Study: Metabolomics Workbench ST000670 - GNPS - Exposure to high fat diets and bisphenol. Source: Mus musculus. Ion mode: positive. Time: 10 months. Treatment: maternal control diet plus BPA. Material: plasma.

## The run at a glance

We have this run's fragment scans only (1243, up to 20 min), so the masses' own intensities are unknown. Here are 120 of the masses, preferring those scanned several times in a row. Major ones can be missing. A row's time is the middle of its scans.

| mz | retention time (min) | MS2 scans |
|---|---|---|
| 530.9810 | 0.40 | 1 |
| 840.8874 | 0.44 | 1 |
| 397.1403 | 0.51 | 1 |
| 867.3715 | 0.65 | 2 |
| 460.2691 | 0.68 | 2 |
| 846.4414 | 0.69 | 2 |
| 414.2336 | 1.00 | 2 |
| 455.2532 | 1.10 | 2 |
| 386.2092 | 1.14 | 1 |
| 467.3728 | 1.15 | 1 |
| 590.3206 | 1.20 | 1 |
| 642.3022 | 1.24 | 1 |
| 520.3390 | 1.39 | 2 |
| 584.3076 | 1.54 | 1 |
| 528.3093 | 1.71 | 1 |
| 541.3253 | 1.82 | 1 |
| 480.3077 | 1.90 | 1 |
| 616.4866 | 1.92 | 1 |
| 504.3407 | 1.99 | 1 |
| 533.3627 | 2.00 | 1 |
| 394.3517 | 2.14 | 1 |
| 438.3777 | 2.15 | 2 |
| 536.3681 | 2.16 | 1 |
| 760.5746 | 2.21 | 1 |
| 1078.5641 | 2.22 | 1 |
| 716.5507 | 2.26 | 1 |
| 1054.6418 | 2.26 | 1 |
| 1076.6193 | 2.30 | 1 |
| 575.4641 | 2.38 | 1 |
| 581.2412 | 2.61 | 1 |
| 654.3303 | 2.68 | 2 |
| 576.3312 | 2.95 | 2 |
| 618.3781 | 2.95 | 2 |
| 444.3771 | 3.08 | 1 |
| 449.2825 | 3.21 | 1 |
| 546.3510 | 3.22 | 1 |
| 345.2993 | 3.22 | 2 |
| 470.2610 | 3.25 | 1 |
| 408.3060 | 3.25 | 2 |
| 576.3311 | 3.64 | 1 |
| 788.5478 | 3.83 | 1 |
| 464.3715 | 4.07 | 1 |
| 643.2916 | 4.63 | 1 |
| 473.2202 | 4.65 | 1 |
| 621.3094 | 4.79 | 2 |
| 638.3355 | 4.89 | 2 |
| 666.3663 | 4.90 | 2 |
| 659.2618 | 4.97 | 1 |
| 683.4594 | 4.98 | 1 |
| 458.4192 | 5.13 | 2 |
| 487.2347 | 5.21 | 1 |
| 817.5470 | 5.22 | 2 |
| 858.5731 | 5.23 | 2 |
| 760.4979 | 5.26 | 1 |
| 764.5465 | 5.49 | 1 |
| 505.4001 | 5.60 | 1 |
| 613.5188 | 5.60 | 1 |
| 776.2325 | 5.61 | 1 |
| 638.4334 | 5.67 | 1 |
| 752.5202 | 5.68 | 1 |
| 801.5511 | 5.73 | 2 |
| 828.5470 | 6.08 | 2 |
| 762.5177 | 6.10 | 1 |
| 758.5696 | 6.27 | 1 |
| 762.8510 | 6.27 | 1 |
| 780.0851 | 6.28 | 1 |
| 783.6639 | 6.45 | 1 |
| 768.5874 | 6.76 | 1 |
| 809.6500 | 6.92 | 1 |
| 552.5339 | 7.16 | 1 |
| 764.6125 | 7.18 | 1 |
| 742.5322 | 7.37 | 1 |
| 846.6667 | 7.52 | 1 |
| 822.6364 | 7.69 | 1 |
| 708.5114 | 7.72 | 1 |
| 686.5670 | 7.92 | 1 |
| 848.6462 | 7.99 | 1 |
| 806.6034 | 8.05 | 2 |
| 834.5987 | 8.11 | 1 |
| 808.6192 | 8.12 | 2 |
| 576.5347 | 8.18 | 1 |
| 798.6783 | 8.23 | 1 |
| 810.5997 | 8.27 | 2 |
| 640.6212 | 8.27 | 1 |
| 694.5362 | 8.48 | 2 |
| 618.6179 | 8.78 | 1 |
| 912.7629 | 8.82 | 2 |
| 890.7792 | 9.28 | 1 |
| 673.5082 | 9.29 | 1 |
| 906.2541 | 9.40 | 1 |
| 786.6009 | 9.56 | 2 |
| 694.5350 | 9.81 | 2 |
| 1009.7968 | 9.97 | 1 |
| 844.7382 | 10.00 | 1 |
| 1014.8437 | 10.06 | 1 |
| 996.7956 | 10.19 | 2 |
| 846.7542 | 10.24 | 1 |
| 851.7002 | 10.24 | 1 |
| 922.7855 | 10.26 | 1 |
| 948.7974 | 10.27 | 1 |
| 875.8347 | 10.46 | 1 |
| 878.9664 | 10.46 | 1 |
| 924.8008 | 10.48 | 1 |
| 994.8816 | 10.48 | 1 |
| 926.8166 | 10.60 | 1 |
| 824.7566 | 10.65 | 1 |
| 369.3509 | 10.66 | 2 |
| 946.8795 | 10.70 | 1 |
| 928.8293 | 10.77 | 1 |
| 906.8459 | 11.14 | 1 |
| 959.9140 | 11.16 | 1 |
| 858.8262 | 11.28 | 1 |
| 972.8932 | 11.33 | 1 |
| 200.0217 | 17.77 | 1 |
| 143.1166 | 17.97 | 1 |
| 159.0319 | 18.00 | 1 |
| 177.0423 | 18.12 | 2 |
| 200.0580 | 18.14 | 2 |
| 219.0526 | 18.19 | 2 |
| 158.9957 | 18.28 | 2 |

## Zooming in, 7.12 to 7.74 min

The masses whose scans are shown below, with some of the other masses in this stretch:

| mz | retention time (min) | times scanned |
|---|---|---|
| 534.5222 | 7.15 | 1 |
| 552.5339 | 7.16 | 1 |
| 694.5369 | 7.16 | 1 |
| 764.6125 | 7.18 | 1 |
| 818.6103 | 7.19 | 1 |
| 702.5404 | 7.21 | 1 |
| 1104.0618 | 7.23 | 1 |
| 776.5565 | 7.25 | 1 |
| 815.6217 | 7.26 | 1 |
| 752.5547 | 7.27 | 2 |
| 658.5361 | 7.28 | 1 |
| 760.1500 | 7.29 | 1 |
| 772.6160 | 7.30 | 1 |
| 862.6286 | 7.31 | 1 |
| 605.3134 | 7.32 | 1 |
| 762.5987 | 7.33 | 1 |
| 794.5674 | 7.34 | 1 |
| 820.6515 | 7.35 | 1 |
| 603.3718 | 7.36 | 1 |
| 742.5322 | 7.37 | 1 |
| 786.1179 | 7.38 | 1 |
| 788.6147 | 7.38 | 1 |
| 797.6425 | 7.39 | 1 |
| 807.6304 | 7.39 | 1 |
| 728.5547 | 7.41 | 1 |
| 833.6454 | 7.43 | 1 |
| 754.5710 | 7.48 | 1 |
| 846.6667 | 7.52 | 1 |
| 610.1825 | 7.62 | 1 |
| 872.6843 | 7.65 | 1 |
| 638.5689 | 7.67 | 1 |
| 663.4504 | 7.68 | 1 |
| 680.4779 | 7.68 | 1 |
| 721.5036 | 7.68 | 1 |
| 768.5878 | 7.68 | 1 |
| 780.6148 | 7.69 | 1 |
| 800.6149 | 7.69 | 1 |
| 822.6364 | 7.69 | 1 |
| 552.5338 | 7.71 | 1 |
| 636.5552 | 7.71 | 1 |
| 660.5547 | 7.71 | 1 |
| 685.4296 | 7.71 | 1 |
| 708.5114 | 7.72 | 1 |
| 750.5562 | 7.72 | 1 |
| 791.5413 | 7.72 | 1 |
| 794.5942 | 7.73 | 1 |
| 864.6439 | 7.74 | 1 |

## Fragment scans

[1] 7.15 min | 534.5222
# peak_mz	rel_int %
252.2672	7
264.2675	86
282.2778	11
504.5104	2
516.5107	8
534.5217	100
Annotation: Ion formula C35H68NO2+; adduct and structure open. Class: Sphingolipids.
Assigned peaks:
  m/z 534.5217 precursor
  m/z 516.5107 C35H66NO+
  m/z 282.2778 C18H36NO+
  m/z 264.2675 C18H34N+
  m/z 252.2672 C17H34N+

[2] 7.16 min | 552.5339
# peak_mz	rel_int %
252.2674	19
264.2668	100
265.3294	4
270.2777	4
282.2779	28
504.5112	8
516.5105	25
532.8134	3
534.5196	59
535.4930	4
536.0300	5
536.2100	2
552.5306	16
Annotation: Level 3: Cer 18:1;O2/17:0 | C35H69NO3 | [M+H]+.
Assigned peaks:
  m/z 552.5306 precursor
  m/z 534.5196 C35H68NO2+
  m/z 516.5105 C35H66NO+
  m/z 504.5112 C34H66NO+
  m/z 282.2779 C18H36NO+
  m/z 270.2777 C17H36NO+
  m/z 264.2668 C18H34N+
  m/z 252.2674 C17H34N+

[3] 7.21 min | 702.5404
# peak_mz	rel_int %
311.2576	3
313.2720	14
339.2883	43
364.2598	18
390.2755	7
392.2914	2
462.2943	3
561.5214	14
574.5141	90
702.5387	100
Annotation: Ion formula C39H77NO7P+; adduct and structure open.

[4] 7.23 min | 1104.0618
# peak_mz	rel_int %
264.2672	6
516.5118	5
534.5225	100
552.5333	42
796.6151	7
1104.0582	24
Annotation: Comes out with scan 2, and the two masses fit one molecule, C35H69NO3, as [M+H]+ there and [2M+H]+ here. The ion is then C70H139N2O6+.

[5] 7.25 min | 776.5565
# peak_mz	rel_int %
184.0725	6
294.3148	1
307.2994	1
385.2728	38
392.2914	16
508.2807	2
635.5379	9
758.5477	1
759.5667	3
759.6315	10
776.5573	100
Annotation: Ion formula C45H79NO7P+; adduct and structure open. Class: Glycerophospholipids.
Assigned peaks:
  m/z 776.5573 precursor
  m/z 635.5379 C43H71O3+
  m/z 508.2807 C27H43NO6P+
  m/z 184.0725 C5H15NO4P+

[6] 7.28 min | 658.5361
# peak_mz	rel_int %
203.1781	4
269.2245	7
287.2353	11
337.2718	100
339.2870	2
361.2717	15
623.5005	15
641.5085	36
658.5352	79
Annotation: DG 18:2_20:4, C41H68O5, [M+NH4]+; diacylglycerol by its class-specific fragments. Double-bond positions are not determined.
Assigned peaks:
  m/z 658.5352 precursor
  m/z 641.5085 C41H69O5+
  m/z 623.5005 C41H67O4+
  m/z 361.2717 C23H37O3+
  m/z 337.2718 C21H37O3+
  m/z 287.2353 C20H31O+
  m/z 269.2245 C20H29+

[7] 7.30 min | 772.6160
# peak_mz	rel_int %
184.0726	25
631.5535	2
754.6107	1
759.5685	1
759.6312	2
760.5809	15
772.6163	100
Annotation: ether phosphatidylcholine; PC O-36:2; C44H86NO7P; [M+H]+.
Assigned peaks:
  m/z 772.6163 precursor
  m/z 184.0726 C5H15NO4P+

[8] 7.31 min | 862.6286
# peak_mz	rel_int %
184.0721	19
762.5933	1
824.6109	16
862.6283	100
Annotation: Likely the lipid PC 42:6 (C50H88NO8P, [M+H]+).
Assigned peaks:
  m/z 862.6283 precursor
  m/z 824.6109 C47H87NO8P+
  m/z 762.5933 C49H81NO3P+
  m/z 184.0721 C5H15NO4P+

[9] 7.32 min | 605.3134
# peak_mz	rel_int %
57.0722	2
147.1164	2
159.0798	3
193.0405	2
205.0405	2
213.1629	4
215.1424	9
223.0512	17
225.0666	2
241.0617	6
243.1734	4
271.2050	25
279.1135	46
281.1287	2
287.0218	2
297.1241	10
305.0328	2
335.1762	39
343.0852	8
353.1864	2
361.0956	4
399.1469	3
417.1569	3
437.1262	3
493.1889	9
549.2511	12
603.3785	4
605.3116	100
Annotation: Tentative: Bis (2,4-di-tert-butylphenyl) pentaerythritol diphosphite (C33H50O6P2, [M+H]+), O(c1ccc(C(C)(C)C)cc1C(C)(C)C)P1OCC2(CO1)COP(Oc1ccc(C(C)(C)C)cc1C(C)(C)C)OC2, or a close isomer.
Assigned peaks:
  m/z 605.3116 precursor
  m/z 279.1135 C15H20O3P+
  m/z 271.2050 C19H27O+
  m/z 243.1734 C17H23O+
  m/z 223.0512 C11H12O3P+
  m/z 215.1424 C15H19O+
  m/z 213.1629 C16H21+
  m/z 159.0798 C11H11O+

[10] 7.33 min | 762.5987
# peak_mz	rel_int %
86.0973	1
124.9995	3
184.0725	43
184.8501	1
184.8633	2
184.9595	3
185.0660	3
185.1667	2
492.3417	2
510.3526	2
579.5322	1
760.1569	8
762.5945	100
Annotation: [M+H]+ of PC 34:0, C42H84NO8P (rule-based lipid annotation).
Assigned peaks:
  m/z 762.5945 precursor
  m/z 510.3526 C25H53NO7P+
  m/z 184.0725 C5H15NO4P+
  m/z 124.9995 C2H6O4P+

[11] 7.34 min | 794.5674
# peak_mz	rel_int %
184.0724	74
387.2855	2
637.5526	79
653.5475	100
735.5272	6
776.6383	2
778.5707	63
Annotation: Tentative composition C45H81NO8P+. Class: Glycerophospholipids.
Assigned peaks:
  m/z 735.5272 C43H76O7P+
  m/z 653.5475 C43H73O4+
  m/z 184.0724 C5H15NO4P+

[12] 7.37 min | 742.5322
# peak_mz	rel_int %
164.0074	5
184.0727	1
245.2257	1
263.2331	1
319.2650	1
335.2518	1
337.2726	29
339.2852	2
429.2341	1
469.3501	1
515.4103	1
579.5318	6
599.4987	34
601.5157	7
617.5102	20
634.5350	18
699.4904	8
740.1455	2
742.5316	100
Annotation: C39H78NNaO8P+; most likely C39H78NO8P as [M+Na]+. No structure assigned. Class: Glycerophospholipids.
Assigned peaks:
  m/z 742.5316 precursor
  m/z 699.4904 C37H73NaO8P+
  m/z 617.5102 C37H70NaO5+
  m/z 601.5157 C37H70NaO4+
  m/z 339.2852 C19H40NaO3+
  m/z 164.0074 C2H8NNaO4P+

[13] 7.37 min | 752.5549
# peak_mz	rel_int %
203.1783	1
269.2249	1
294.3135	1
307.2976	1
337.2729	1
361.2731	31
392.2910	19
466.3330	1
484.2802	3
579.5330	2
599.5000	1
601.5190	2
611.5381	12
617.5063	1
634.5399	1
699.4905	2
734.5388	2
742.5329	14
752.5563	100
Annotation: [M+H]+ of PE O-38:5, C43H78NO7P.
Assigned peaks:
  m/z 752.5563 precursor
  m/z 611.5381 C41H71O3+
  m/z 601.5190 C39H69O4+
  m/z 599.5000 C39H67O4+
  m/z 579.5330 C37H71O4+
  m/z 484.2802 C25H43NO6P+
  m/z 392.2910 C20H43NO4P+
  m/z 361.2731 C23H37O3+
  m/z 307.2976 C21H39O+
  m/z 203.1783 C15H23+

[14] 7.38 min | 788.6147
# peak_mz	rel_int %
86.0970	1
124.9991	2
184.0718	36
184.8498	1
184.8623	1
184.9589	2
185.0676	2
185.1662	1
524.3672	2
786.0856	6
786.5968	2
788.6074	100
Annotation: Lipid: PC 36:1 (C44H86NO8P, [M+H]+). Sum composition; the individual chains are not resolved.
Assigned peaks:
  m/z 788.6074 precursor
  m/z 524.3672 C26H55NO7P+
  m/z 184.0718 C5H15NO4P+
  m/z 124.9991 C2H6O4P+

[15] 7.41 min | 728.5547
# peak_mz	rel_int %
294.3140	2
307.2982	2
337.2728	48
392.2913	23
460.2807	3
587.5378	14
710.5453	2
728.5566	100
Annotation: Tentatively the lipid PE O-36:3 (C41H78NO7P, [M+H]+).
Assigned peaks:
  m/z 728.5566 precursor
  m/z 587.5378 C39H71O3+
  m/z 460.2807 C23H43NO6P+
  m/z 337.2728 C21H37O3+
  m/z 307.2982 C21H39O+

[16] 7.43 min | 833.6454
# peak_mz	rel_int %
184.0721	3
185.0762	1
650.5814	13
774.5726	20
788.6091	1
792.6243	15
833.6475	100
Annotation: Likely the lipid SM 42:3;O2 (C47H91N2O6P, [M+Na]+). This scan alone may not settle the call.
Assigned peaks:
  m/z 833.6475 precursor
  m/z 774.5726 C44H82NNaO6P+

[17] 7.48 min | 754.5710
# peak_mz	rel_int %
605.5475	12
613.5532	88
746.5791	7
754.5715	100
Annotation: Tentative composition C43H81NO7P+.
Assigned peaks:
  m/z 754.5715 precursor
  m/z 613.5532 C41H73O3+
  m/z 605.5475 C39H73O4+

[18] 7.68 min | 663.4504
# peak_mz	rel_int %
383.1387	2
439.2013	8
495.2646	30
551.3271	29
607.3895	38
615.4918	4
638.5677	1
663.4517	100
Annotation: [M+H]+ of Tris(2,4-di-tert-butylphenyl)phosphate (C42H63O4P); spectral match. CC(C)(C)c1ccc(OP(=O)(Oc2ccc(C(C)(C)C)cc2C(C)(C)C)Oc2ccc(C(C)(C)C)cc2C(C)(C)C)c(C(C)(C)C)c1. Class: Organic acids and derivatives > Organic phosphoric acids and derivatives.
Assigned peaks:
  m/z 663.4517 precursor
  m/z 607.3895 C38H56O4P+
  m/z 551.3271 C34H48O4P+
  m/z 495.2646 C30H40O4P+
  m/z 439.2013 C26H32O4P+
  m/z 383.1387 C22H24O4P+

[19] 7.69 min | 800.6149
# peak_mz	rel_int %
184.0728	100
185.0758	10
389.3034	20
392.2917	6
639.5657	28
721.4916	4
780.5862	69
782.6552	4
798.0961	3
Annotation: Ion formula C45H87NO8P+; adduct and structure open. Class: Glycerophospholipids.
Assigned peaks:
  m/z 389.3034 C25H41O3+
  m/z 184.0728 C5H15NO4P+

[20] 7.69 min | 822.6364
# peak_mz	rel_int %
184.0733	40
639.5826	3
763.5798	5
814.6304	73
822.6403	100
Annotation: Lipid: PC O-40:5 (C48H88NO7P, [M+H]+). Only the total of carbons and double bonds is known.
Assigned peaks:
  m/z 822.6403 precursor
  m/z 184.0733 C5H15NO4P+

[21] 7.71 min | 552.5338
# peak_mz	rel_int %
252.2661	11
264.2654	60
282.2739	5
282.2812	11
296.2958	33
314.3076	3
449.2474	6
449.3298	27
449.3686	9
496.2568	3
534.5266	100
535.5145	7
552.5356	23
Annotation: [M+H]+ of Cer 18:1;O2/17:0, C35H69NO3 (rule-based lipid annotation).
Assigned peaks:
  m/z 552.5356 precursor
  m/z 534.5266 C35H68NO2+
  m/z 296.2958 C19H38NO+

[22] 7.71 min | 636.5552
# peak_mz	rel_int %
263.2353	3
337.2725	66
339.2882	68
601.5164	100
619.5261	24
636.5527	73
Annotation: [M+NH4]+ of DG 18:1_18:2, C39H70O5 (rule-based lipid annotation). Double-bond positions are not determined.
Assigned peaks:
  m/z 636.5527 precursor
  m/z 619.5261 C39H71O5+
  m/z 601.5164 C39H69O4+
  m/z 339.2882 C21H39O3+
  m/z 337.2725 C21H37O3+

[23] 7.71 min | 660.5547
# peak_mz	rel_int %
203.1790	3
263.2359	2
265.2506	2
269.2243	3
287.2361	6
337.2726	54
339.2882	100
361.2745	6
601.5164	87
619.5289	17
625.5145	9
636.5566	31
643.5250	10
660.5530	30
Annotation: Ion formula C41H74NO5+; adduct and structure open. Class: Glycerolipids.
Assigned peaks:
  m/z 660.5530 precursor
  m/z 643.5250 C41H71O5+
  m/z 625.5145 C41H69O4+
  m/z 619.5289 C39H71O5+
  m/z 601.5164 C39H69O4+
  m/z 361.2745 C23H37O3+
  m/z 339.2882 C21H39O3+
  m/z 337.2726 C21H37O3+
  m/z 287.2361 C20H31O+

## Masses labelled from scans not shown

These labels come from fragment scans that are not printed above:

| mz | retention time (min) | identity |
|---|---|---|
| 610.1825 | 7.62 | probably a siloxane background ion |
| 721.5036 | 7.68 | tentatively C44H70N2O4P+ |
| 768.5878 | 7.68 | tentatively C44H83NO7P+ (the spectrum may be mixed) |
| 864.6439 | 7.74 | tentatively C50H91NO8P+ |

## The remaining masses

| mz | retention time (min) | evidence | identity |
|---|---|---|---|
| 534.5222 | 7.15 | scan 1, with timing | probably [M+H-H2O]+ of the molecule that gives 552.5339 (Cer 18:1;O2/17:0) |
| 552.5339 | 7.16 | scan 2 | Cer 18:1;O2/17:0, C35H69NO3 [M+H]+ |
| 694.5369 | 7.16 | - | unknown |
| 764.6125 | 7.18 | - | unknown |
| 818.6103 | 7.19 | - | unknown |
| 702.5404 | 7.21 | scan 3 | probably C39H77NO7P+ |
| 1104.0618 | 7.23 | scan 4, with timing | probably [2M+H]+ of the molecule that gives 552.5339 (Cer 18:1;O2/17:0) |
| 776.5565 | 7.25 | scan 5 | C45H79NO7P+ |
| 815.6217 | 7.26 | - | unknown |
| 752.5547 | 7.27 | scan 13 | PE O-38:5, C43H78NO7P [M+H]+ |
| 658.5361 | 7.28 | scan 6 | DG 18:2_20:4, C41H68O5 [M+NH4]+ |
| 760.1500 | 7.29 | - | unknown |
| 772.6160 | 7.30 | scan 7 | PC O-36:2, C44H86NO7P [M+H]+ |
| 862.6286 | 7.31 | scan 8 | likely PC 42:6, C50H88NO8P [M+H]+ |
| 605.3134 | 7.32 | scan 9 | tentatively Bis (2,4-di-tert-butylphenyl) pentaerythritol diphosphite or an isomer, C33H50O6P2 [M+H]+, usually a lab contaminant |
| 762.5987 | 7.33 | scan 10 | PC 34:0, C42H84NO8P [M+H]+ |
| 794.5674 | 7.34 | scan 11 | tentatively C45H81NO8P+ |
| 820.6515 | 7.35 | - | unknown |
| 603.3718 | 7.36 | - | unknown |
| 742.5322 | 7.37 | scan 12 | probably C39H78NO8P [M+Na]+ |
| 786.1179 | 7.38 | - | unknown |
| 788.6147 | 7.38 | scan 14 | PC 36:1, C44H86NO8P [M+H]+ |
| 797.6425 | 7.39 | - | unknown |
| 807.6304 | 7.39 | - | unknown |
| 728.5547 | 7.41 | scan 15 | tentatively PE O-36:3, C41H78NO7P [M+H]+ |
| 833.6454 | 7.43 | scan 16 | likely SM 42:3;O2, C47H91N2O6P [M+Na]+ |
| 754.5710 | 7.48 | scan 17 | tentatively C43H81NO7P+ |
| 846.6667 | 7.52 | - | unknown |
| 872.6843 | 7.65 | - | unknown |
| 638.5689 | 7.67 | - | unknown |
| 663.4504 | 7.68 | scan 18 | putatively Tris(2,4-di-tert-butylphenyl)phosphate, C42H63O4P [M+H]+, usually a lab contaminant |
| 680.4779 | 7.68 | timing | probably [M+NH4]+ of the molecule that gives 663.4504 (putatively Tris(2,4-di-tert-butylphenyl)phosphate), usually a lab contaminant |
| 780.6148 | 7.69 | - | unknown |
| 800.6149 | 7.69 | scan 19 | C45H87NO8P+ |
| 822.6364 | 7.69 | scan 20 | PC O-40:5, C48H88NO7P [M+H]+ |
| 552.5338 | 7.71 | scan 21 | Cer 18:1;O2/17:0, C35H69NO3 [M+H]+ |
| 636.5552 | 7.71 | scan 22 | DG 18:1_18:2, C39H70O5 [M+NH4]+ |
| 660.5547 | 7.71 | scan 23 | C41H74NO5+ |
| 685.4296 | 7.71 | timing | probably [M+Na]+ of the molecule that gives 663.4504 (putatively Tris(2,4-di-tert-butylphenyl)phosphate), usually a lab contaminant |
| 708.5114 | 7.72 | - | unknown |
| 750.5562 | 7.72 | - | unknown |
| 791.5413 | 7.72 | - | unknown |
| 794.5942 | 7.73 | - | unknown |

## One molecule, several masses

- At 7.16 min, 3 masses probably come from one molecule, Cer 18:1;O2/17:0 (C35H69NO3): 552.5339 [M+H]+, 534.5222 [M+H-H2O]+ and 1104.0618 [2M+H]+.
- At 7.68 min, 3 masses probably come from one molecule, putatively Tris(2,4-di-tert-butylphenyl)phosphate (C42H63O4P), usually a lab contaminant: 663.4504 [M+H]+, 685.4296 [M+Na]+ and 680.4779 [M+NH4]+.